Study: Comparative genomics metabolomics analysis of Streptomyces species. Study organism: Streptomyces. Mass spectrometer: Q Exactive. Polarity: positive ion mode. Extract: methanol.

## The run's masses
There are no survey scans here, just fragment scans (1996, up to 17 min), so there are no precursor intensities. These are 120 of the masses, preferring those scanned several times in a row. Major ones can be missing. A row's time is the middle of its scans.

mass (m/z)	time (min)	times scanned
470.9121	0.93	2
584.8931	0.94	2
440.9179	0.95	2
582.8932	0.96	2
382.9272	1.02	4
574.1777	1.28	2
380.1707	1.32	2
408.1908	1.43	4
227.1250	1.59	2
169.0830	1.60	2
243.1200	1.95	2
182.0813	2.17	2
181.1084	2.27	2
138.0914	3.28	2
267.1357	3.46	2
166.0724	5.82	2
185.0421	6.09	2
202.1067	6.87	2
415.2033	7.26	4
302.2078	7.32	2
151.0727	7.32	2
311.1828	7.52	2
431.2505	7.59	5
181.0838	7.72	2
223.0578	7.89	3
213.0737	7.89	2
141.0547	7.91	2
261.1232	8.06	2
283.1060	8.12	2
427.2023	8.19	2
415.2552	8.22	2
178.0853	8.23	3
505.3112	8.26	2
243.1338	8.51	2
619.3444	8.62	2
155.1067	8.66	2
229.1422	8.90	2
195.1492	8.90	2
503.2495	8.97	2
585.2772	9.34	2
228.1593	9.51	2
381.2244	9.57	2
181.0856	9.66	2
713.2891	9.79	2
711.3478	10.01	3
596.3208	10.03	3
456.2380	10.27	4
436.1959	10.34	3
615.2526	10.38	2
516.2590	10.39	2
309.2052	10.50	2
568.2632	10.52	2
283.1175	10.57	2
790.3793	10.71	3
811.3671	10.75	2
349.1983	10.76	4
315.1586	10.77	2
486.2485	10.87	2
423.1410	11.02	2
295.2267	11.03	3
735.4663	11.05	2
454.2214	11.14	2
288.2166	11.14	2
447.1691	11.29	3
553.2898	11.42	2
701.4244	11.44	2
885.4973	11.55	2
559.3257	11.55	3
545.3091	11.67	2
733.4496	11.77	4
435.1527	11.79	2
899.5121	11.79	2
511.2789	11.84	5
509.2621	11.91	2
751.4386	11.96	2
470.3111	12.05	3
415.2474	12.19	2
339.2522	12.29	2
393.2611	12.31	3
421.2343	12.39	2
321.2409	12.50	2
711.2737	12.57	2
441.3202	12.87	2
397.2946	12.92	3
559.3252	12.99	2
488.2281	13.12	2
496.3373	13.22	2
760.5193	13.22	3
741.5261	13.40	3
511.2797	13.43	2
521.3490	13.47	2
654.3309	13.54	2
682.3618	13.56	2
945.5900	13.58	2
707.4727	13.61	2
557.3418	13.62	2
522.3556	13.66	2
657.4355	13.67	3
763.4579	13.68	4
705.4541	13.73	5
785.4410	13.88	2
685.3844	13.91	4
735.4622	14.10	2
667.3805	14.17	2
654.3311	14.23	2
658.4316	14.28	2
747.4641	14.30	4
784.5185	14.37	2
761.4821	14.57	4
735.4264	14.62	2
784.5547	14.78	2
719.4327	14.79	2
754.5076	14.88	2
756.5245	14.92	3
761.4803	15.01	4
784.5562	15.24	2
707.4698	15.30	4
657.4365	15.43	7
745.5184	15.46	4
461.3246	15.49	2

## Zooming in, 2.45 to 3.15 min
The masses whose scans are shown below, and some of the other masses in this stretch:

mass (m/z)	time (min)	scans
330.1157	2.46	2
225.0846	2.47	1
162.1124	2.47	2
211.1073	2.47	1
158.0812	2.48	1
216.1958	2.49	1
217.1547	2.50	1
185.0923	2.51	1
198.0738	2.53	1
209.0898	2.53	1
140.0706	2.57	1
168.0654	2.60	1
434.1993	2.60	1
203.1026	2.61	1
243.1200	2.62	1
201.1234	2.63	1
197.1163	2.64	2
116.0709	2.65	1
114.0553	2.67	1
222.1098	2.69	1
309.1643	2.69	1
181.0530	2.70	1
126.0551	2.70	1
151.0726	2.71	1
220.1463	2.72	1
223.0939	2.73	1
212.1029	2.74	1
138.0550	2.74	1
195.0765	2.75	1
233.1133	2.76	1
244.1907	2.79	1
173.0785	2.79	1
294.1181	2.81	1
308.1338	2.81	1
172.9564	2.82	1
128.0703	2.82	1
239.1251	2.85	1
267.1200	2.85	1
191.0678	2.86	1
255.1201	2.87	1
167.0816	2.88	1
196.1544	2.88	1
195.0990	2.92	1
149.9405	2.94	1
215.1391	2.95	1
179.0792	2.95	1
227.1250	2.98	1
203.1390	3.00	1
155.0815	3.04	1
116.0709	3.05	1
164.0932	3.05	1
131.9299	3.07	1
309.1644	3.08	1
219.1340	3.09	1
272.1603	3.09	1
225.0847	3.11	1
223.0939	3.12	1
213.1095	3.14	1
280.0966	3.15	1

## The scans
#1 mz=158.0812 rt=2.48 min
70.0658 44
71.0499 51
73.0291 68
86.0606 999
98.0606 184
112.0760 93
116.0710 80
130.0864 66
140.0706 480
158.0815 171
Composition C7H12NO3+; not identified further. Confidence 1.00.
Assigned peaks:
158.0815 C7H12NO3+ precursor
140.0706 C7H10NO2+
130.0864 C6H12NO2+
116.0710 C5H10NO2+
112.0760 C6H10NO+
98.0606 C5H8NO+
86.0606 C4H8NO+
73.0291 C3H5O2+
71.0499 C4H7O+
70.0658 C4H8N+

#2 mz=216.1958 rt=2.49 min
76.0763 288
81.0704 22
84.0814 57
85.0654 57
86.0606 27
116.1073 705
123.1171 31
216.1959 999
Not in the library, but it fragments like 4-Hydroxy-1-(2-hydroxyethyl)-2,2,6,6-tetramethylpiperidine (CC1(C)CC(O)CC(C)(C)N1CCO) offset by +14.0157 = +CH2. Formula C12H25NO2, [M+H]+. Suggests one more CH2 (methylated form or homolog). The formula is firmer than the structure.
Assigned peaks:
216.1959 C12H26NO2+ precursor
123.1171 C9H15+
116.1073 C6H14NO+
85.0654 C5H9O+
84.0814 C5H10N+
81.0704 C6H9+
76.0763 C3H10NO+

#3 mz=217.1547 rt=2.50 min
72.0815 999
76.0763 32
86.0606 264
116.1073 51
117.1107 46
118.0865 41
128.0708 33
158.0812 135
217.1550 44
C10H21N2O3+; most likely C10H20N2O3 as [M+H]+. No structure assigned. Confidence 0.96. Class: Carboxylic acids and derivatives.
Assigned peaks:
217.1550 C10H21N2O3+ precursor
158.0812 C7H12NO3+
118.0865 C5H12NO2+
116.1073 C6H14NO+
86.0606 C4H8NO+
72.0815 C4H10N+

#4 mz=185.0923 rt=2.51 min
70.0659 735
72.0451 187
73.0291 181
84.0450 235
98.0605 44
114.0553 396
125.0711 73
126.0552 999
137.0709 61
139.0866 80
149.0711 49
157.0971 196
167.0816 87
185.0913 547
Composition C8H13N2O3+; not identified further. Confidence 0.99.
Assigned peaks:
185.0913 C8H13N2O3+ precursor
167.0816 C8H11N2O2+
157.0971 C7H13N2O2+
149.0711 C8H9N2O+
139.0866 C7H11N2O+
137.0709 C7H9N2O+
126.0552 C6H8NO2+
125.0711 C6H9N2O+
114.0553 C5H8NO2+
98.0605 C5H8NO+
84.0450 C4H6NO+
73.0291 C3H5O2+
72.0451 C3H6NO+
70.0659 C4H8N+

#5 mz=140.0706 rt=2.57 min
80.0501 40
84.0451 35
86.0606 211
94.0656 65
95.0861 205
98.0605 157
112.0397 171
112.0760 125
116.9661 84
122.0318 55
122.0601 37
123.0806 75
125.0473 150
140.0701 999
Composition C7H10NO2+; not identified further. Confidence 0.99.
Assigned peaks:
140.0701 C7H10NO2+ precursor
125.0473 C6H7NO2+•
122.0601 C7H8NO+
112.0760 C6H10NO+
112.0397 C5H6NO2+
98.0605 C5H8NO+
94.0656 C6H8N+
86.0606 C4H8NO+
84.0451 C4H6NO+
80.0501 C5H6N+

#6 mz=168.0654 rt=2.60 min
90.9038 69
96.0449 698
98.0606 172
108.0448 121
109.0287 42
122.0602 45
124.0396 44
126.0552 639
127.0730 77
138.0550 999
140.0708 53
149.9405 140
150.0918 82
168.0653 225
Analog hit: N-acetylglucosamine | CC(=O)NC1C(O)OC(CO)C(O)C1O | [M+H-2H2O]+ | delta -18.0106 | -H2O. That gives C8H10NO3+. The formula is firmer than the structure.
Assigned peaks:
168.0653 C8H10NO3+ precursor
138.0550 C7H8NO2+
126.0552 C6H8NO2+
109.0287 C6H5O2+
108.0448 C6H6NO+
98.0606 C5H8NO+
96.0449 C5H6NO+

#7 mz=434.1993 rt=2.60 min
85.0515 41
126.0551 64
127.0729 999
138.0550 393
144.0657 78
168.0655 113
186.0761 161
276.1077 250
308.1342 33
Candidate ion formulas, none certain: C17H33NNaO10+ 0.51. Top candidate: [M+Na]+ of C17H33NO10. Under C17H33NNaO10+: fragments: 276.1077 C11H18NO7+, 186.0761 C8H12NO4+, 168.0655 C8H10NO3+, 144.0657 C6H10NO3+, 138.0550 C7H8NO2+, 127.0729 C5H12NaO2+, 126.0551 C6H8NO2+.

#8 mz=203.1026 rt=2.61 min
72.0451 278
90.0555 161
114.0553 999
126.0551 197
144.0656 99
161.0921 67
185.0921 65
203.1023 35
C8H15N2O4+; most likely C8H14N2O4 as [M+H]+. No structure assigned. Confidence 0.95. Class: Carboxylic acids and derivatives.
Assigned peaks:
203.1023 C8H15N2O4+ precursor
185.0921 C8H13N2O3+
161.0921 C6H13N2O3+
144.0656 C6H10NO3+
126.0551 C6H8NO2+
114.0553 C5H8NO2+
90.0555 C3H8NO2+
72.0451 C3H6NO+
Candidates for C8H14N2O4 [M+H]+, with the chance of each:
3-(3-acetamidopropanoylamino)propanoic acid, CC(=O)NCCC(=O)NCCC(=O)O, p=48%
other, p=52%

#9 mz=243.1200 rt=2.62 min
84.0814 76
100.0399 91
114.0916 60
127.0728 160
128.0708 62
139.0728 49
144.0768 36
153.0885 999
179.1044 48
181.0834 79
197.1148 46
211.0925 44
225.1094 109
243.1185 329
C8H15N6O3+ fits the precursor's mass; [M+H]+ of C8H14N6O3. Structure not assigned.
Assigned peaks:
243.1185 C8H15N6O3+ precursor
225.1094 C8H13N6O2+
197.1148 C7H13N6O+
181.0834 C6H9N6O+
179.1044 C7H11N6+
100.0399 C4H6NO2+
84.0814 C5H10N+

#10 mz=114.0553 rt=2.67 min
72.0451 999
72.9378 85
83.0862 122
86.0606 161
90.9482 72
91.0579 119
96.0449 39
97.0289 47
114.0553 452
Composition C5H8NO2+; not identified further. Possibly formed in the source. Confidence 0.97.
Assigned peaks:
114.0553 C5H8NO2+ precursor
97.0289 C5H5O2+
86.0606 C4H8NO+
72.0451 C3H6NO+

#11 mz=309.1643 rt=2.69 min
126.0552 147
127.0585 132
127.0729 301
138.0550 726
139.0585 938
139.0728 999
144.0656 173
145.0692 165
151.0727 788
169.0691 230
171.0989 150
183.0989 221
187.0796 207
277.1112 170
Low-mass fragments fit 144.0656 C6H10NO3+, 138.0550 C7H8NO2+, 126.0552 C6H8NO2+.

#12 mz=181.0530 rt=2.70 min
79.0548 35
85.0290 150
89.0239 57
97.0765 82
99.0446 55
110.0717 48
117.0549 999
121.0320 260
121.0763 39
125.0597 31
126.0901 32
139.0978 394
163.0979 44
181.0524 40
Ion formula probably C6H13O4S+. Confidence 0.65.
Assigned peaks:
181.0524 C6H13O4S+ precursor
121.0320 C4H9O2S+
117.0549 C5H9O3+
99.0446 C5H7O2+
89.0239 C3H5O3+
85.0290 C4H5O2+
Candidates for C6H12O4S [M+H]+, with the chance of each:
C[S+]([O-])CCC(O)CC(=O)O (in silico), p=11%
methyl 2-hydroxy-4-methylsulfinylbutanoate, COC(=O)C(O)CCS(C)=O, p=6%
other, p=83%

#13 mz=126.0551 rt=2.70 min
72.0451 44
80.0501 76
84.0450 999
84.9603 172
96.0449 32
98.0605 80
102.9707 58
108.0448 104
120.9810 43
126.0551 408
Composition C6H8NO2+; not identified further. Confidence 0.95.
Assigned peaks:
126.0551 C6H8NO2+ precursor
108.0448 C6H6NO+
98.0605 C5H8NO+
84.0450 C4H6NO+
80.0501 C5H6N+
72.0451 C3H6NO+

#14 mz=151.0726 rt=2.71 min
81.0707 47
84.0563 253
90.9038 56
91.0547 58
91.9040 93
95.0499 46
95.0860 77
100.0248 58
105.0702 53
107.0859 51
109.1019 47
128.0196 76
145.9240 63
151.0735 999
Low-mass fragments fit 95.0860 C7H11+, 84.0563 C3H6N3+.

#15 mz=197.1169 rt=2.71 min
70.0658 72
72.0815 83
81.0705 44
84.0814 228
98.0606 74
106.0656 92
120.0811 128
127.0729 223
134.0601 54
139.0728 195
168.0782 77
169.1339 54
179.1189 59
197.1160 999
Low-mass fragments fit 120.0811 C8H10N+, 81.0705 C6H9+, 72.0815 C4H10N+. Often a marker: 120.0811 (phenylalanine immonium); isomers are possible.

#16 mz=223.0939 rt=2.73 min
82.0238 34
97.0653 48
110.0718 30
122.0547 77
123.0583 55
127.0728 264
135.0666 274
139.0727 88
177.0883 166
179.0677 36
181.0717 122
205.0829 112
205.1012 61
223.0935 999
C8H11N6O2+; most likely C8H10N6O2 as [M+H]+. No structure assigned. Confidence 0.78.
Assigned peaks:
223.0935 C8H11N6O2+ precursor
205.0829 C8H9N6O+
181.0717 C7H9N4O2+
179.0677 C6H7N6O+
177.0883 C7H9N6+
135.0666 C6H7N4+
110.0718 C5H8N3+

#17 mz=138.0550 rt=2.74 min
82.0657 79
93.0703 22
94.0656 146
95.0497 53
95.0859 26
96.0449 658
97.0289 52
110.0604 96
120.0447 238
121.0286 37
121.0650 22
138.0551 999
Composition C7H8NO2+; not identified further. Confidence 0.99.
Assigned peaks:
138.0551 C7H8NO2+ precursor
121.0286 C7H5O2+
120.0447 C7H6NO+
110.0604 C6H8NO+
97.0289 C5H5O2+
96.0449 C5H6NO+
95.0497 C6H7O+
94.0656 C6H8N+
82.0657 C5H8N+

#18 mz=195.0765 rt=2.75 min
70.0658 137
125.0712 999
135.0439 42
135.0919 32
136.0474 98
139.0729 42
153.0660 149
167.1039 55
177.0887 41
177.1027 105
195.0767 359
Composition C9H11N2O3+; not identified further. Confidence 0.98.
Assigned peaks:
195.0767 C9H11N2O3+ precursor
153.0660 C7H9N2O2+
135.0439 C8H7O2+
125.0712 C6H9N2O+
70.0658 C4H8N+
Candidates for C9H12N2O4 [M+H-H2O]+, with the chance of each:
O=C(O)CC1NC(=O)C2CCCN2C1=O, p=37%
other, p=63%

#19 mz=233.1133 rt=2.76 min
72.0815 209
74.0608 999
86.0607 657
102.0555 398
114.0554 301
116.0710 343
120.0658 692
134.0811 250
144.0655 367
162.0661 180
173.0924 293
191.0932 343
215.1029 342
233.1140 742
C9H17N2O5+; most likely C9H16N2O5 as [M+H]+. No structure assigned. Confidence 0.98. Class: Carboxylic acids and derivatives.
Assigned peaks:
233.1140 C9H17N2O5+ precursor
215.1029 C9H15N2O4+
173.0924 C7H13N2O3+
144.0655 C6H10NO3+
134.0811 C5H12NO3+
120.0658 C4H10NO3+
116.0710 C5H10NO2+
114.0554 C5H8NO2+
102.0555 C4H8NO2+
86.0607 C4H8NO+
74.0608 C3H8NO+
72.0815 C4H10N+

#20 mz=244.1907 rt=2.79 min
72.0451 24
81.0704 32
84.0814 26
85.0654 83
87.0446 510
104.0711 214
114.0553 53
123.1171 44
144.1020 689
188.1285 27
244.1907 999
C13H26NO3+; most likely C13H25NO3 as [M+H]+. No structure assigned. Confidence 0.98. Class: Piperidines.
Assigned peaks:
244.1907 C13H26NO3+ precursor
144.1020 C7H14NO2+
123.1171 C9H15+
114.0553 C5H8NO2+
104.0711 C4H10NO2+
87.0446 C4H7O2+
85.0654 C5H9O+
81.0704 C6H9+
Candidates for C13H25NO3 [M+H]+, with the chance of each:
CC(=O)OCCN1C(C)(C)CC(O)CC1(C)C (in silico), p=13%
CC1(C)CC(O)CC(C)(C)N1CCCC(=O)O, p=6%
other, p=81%

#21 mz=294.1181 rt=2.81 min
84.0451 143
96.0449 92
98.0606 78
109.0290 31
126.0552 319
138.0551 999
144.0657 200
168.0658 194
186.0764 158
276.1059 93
N-Acetylmuramic Acid, C11H19NO8, [M+H]+, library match (level 2). SMILES CC(=O)NC1C(O)OC(CO)C(O)C1OC(C)C(=O)O.
Assigned peaks:
186.0764 C8H12NO4+
168.0658 C8H10NO3+
144.0657 C6H10NO3+
138.0551 C7H8NO2+
126.0552 C6H8NO2+
109.0290 C6H5O2+
98.0606 C5H8NO+
96.0449 C5H6NO+
84.0451 C4H6NO+

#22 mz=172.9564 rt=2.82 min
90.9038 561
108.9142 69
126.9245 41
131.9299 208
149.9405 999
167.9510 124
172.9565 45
Reads as inorganic or metal-containing ion. Confidence 0.80.

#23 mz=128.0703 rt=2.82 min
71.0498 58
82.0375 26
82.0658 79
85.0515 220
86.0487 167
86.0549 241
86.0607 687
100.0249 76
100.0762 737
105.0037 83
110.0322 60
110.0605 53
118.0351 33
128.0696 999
Mass differences fit CO to 100.0762, C2H2O to 86.0607, CH2O2 to 82.0658. Low-mass fragments fit 110.0605 C6H8NO+, 100.0762 C5H10NO+, 86.0607 C4H8NO+, 82.0658 C5H8N+, 71.0498 C4H7O+.

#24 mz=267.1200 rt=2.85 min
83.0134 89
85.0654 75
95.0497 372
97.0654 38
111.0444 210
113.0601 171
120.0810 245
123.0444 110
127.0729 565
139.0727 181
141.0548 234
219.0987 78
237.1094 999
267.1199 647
Candidate ion formulas, none certain: C12H20NaO5+ 0.10. Mass differences fit CH2O to 237.1094. Low-mass fragments fit 141.0548 C7H9O3+, 120.0810 C8H10N+, 113.0601 C6H9O2+, 111.0444 C6H7O2+, 95.0497 C6H7O+, 85.0654 C5H9O+, 83.0134 C4H3O2+. Often a marker: 120.0810 (phenylalanine immonium); isomers are possible.

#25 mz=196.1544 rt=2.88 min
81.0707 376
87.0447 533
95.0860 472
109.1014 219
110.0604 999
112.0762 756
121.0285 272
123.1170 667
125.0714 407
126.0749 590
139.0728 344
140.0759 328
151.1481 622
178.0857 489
Unknown.

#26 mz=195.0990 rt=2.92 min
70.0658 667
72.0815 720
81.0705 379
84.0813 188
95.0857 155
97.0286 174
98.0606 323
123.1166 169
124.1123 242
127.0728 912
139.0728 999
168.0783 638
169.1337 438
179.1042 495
Ion formula probably C7H11N6O+. This ion alone may not settle the call. Confidence 0.80.
Assigned peaks:
72.0815 C4H10N+
70.0658 C4H8N+

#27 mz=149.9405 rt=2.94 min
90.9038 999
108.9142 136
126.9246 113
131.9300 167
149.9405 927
Reads as inorganic or metal-containing ion. Confidence 0.80.

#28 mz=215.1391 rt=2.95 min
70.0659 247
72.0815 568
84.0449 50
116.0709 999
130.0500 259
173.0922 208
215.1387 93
C10H19N2O3+; most likely C10H18N2O3 as [M+H]+. No structure assigned. Confidence 0.96. Class: Carboxylic acids and derivatives.
Assigned peaks:
215.1387 C10H19N2O3+ precursor
173.0922 C7H13N2O3+
130.0500 C5H8NO3+
116.0709 C5H10NO2+
84.0449 C4H6NO+
72.0815 C4H10N+
70.0659 C4H8N+

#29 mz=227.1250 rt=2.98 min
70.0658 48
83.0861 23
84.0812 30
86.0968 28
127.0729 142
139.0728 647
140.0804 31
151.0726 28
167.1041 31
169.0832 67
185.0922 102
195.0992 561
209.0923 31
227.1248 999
Ion formula probably C8H15N6O2+. Confidence 0.51.
Assigned peaks:
227.1248 C8H15N6O2+ precursor
195.0992 C7H11N6O+
167.1041 C6H11N6+
86.0968 C5H12N+
84.0812 C5H10N+
70.0658 C4H8N+

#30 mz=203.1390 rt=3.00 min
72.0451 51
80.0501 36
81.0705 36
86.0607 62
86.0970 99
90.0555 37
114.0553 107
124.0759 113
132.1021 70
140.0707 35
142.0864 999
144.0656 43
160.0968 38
C9H19N2O3+; most likely C9H18N2O3 as [M+H]+. No structure assigned. Confidence 0.87.
Assigned peaks:
144.0656 C6H10NO3+
142.0864 C7H12NO2+
132.1021 C6H14NO2+
124.0759 C7H10NO+
114.0553 C5H8NO2+
86.0970 C5H12N+
86.0607 C4H8NO+
72.0451 C3H6NO+

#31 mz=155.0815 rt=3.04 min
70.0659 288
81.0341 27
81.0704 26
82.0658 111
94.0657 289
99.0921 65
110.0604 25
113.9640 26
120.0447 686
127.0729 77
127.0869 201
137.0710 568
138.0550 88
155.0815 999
Composition C7H11N2O2+; not identified further. Confidence 1.00.
Assigned peaks:
155.0815 C7H11N2O2+ precursor
138.0550 C7H8NO2+
137.0710 C7H9N2O+
127.0869 C6H11N2O+
120.0447 C7H6NO+
99.0921 C5H11N2+
94.0657 C6H8N+
82.0658 C5H8N+
70.0659 C4H8N+

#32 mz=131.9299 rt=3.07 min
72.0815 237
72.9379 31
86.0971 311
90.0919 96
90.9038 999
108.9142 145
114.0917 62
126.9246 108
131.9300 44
Reads as inorganic or metal-containing ion. Confidence 0.80.

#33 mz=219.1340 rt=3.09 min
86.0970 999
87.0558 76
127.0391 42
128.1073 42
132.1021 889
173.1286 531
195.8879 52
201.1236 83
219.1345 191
C9H19N2O4+; most likely C9H18N2O4 as [M+H]+. No structure assigned. Confidence 0.95. Class: Carboxylic acids and derivatives.
Assigned peaks:
219.1345 C9H19N2O4+ precursor
201.1236 C9H17N2O3+
173.1286 C8H17N2O2+
132.1021 C6H14NO2+
128.1073 C7H14NO+
127.0391 C6H7O3+
87.0558 C3H7N2O+
86.0970 C5H12N+

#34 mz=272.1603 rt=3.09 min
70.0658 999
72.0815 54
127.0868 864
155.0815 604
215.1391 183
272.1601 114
[M+H]+ of C12H21N3O4; a weak lead is Gly-Pro-Val, CC(C)C(NC(=O)C1CCCN1C(=O)CN)C(=O)O or something close to it. Confidence 0.68. Class: Polypeptides.
Assigned peaks:
272.1601 C12H22N3O4+ precursor
215.1391 C10H19N2O3+
155.0815 C7H11N2O2+
127.0868 C6H11N2O+
72.0815 C4H10N+
70.0658 C4H8N+

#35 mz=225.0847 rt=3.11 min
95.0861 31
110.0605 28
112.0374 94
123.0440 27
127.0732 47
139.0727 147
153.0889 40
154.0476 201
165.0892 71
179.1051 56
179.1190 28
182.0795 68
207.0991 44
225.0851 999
Ion formula probably C8H14N2NaO4+. Confidence 0.54.
Assigned peaks:
225.0851 C8H14N2NaO4+ precursor
182.0795 C7H13NNaO3+
154.0476 C5H9NNaO3+
153.0889 C7H14NaO2+
139.0727 C6H12NaO2+
127.0732 C5H12NaO2+
123.0440 C7H7O2+
112.0374 C3H7NNaO2+
110.0605 C6H8NO+
95.0861 C7H11+

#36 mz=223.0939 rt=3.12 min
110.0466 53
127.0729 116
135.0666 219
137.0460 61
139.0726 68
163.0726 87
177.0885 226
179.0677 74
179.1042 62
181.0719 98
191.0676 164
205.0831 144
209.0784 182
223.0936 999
C8H11N6O2+; most likely C8H10N6O2 as [M+H]+. No structure assigned. Confidence 0.79.
Assigned peaks:
223.0936 C8H11N6O2+ precursor
209.0784 C7H9N6O2+
205.0831 C8H9N6O+
191.0676 C7H7N6O+
181.0719 C7H9N4O2+
179.1042 C7H11N6+
179.0677 C6H7N6O+
177.0885 C7H9N6+
163.0726 C6H7N6+
137.0460 C5H5N4O+
135.0666 C6H7N4+

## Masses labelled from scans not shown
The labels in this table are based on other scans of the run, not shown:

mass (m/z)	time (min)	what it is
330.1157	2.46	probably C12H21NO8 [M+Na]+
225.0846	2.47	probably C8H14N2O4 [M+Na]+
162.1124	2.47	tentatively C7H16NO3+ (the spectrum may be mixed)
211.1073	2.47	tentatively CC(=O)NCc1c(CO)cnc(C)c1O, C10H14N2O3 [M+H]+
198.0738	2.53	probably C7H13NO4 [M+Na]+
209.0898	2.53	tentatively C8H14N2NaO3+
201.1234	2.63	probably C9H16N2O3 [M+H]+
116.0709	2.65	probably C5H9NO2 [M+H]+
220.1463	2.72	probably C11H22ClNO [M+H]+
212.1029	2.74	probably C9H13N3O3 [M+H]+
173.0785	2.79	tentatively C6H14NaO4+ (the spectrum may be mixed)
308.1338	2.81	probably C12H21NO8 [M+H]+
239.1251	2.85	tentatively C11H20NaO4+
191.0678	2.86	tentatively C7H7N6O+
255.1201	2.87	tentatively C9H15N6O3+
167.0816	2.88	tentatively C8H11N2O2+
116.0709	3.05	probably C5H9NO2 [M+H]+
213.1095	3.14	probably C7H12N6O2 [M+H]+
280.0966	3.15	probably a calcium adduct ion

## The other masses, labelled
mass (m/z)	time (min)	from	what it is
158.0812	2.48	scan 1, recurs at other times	C7H12NO3+ (perhaps background, or a peak's tail)
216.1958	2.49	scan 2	probably C12H25NO2 [M+H]+
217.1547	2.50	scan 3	probably C10H20N2O3 [M+H]+
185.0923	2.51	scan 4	C8H13N2O3+
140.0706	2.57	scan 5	C7H10NO2+
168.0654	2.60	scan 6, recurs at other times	C8H10NO3+ (perhaps background, or a peak's tail)
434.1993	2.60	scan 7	unlabelled
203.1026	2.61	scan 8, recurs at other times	probably C8H14N2O4 [M+H]+ (perhaps background, or a peak's tail)
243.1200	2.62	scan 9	probably C8H14N6O3 [M+H]+
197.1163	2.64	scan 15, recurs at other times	unlabelled (perhaps background, or a peak's tail)
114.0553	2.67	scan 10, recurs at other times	C5H8NO2+ (perhaps background, or a peak's tail)
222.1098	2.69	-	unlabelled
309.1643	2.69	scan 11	unlabelled
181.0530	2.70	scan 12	tentatively C6H13O4S+
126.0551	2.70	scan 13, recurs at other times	C6H8NO2+ (perhaps background, or a peak's tail)
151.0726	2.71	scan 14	unlabelled
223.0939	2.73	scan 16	probably C8H10N6O2 [M+H]+
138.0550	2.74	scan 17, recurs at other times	C7H8NO2+ (perhaps background, or a peak's tail)
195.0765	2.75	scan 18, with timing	probably [M+H-NH3]+ of the molecule that gives 212.1029 (C9H13N3O3)
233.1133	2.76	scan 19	probably C9H16N2O5 [M+H]+
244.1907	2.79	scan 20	probably C13H25NO3 [M+H]+
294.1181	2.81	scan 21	putatively N-Acetylmuramic Acid, C11H19NO8 [M+H]+
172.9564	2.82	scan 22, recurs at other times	probably an inorganic or metal-containing ion (perhaps background, or a peak's tail)
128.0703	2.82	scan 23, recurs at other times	unlabelled (perhaps background, or a peak's tail)
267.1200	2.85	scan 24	unlabelled
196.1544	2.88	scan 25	unlabelled
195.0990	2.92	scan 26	tentatively C7H11N6O+
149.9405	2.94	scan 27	probably an inorganic or metal-containing ion
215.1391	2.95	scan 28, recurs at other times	probably C10H18N2O3 [M+H]+ (perhaps background, or a peak's tail)
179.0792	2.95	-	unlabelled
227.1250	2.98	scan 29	tentatively C8H15N6O2+
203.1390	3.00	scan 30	probably C9H18N2O3 [M+H]+
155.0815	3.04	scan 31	C7H11N2O2+
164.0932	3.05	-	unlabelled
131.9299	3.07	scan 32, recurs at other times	probably an inorganic or metal-containing ion (perhaps background, or a peak's tail)
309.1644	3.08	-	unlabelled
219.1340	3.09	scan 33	probably C9H18N2O4 [M+H]+
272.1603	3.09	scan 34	tentatively Gly-Pro-Val or an isomer, C12H21N3O4 [M+H]+
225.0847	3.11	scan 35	tentatively C8H14N2NaO4+
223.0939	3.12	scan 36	probably C8H10N6O2 [M+H]+

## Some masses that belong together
- At 2.74 min, 2 masses probably come from one molecule, C9H13N3O3: 212.1029 [M+H]+ and 195.0765 [M+H-NH3]+.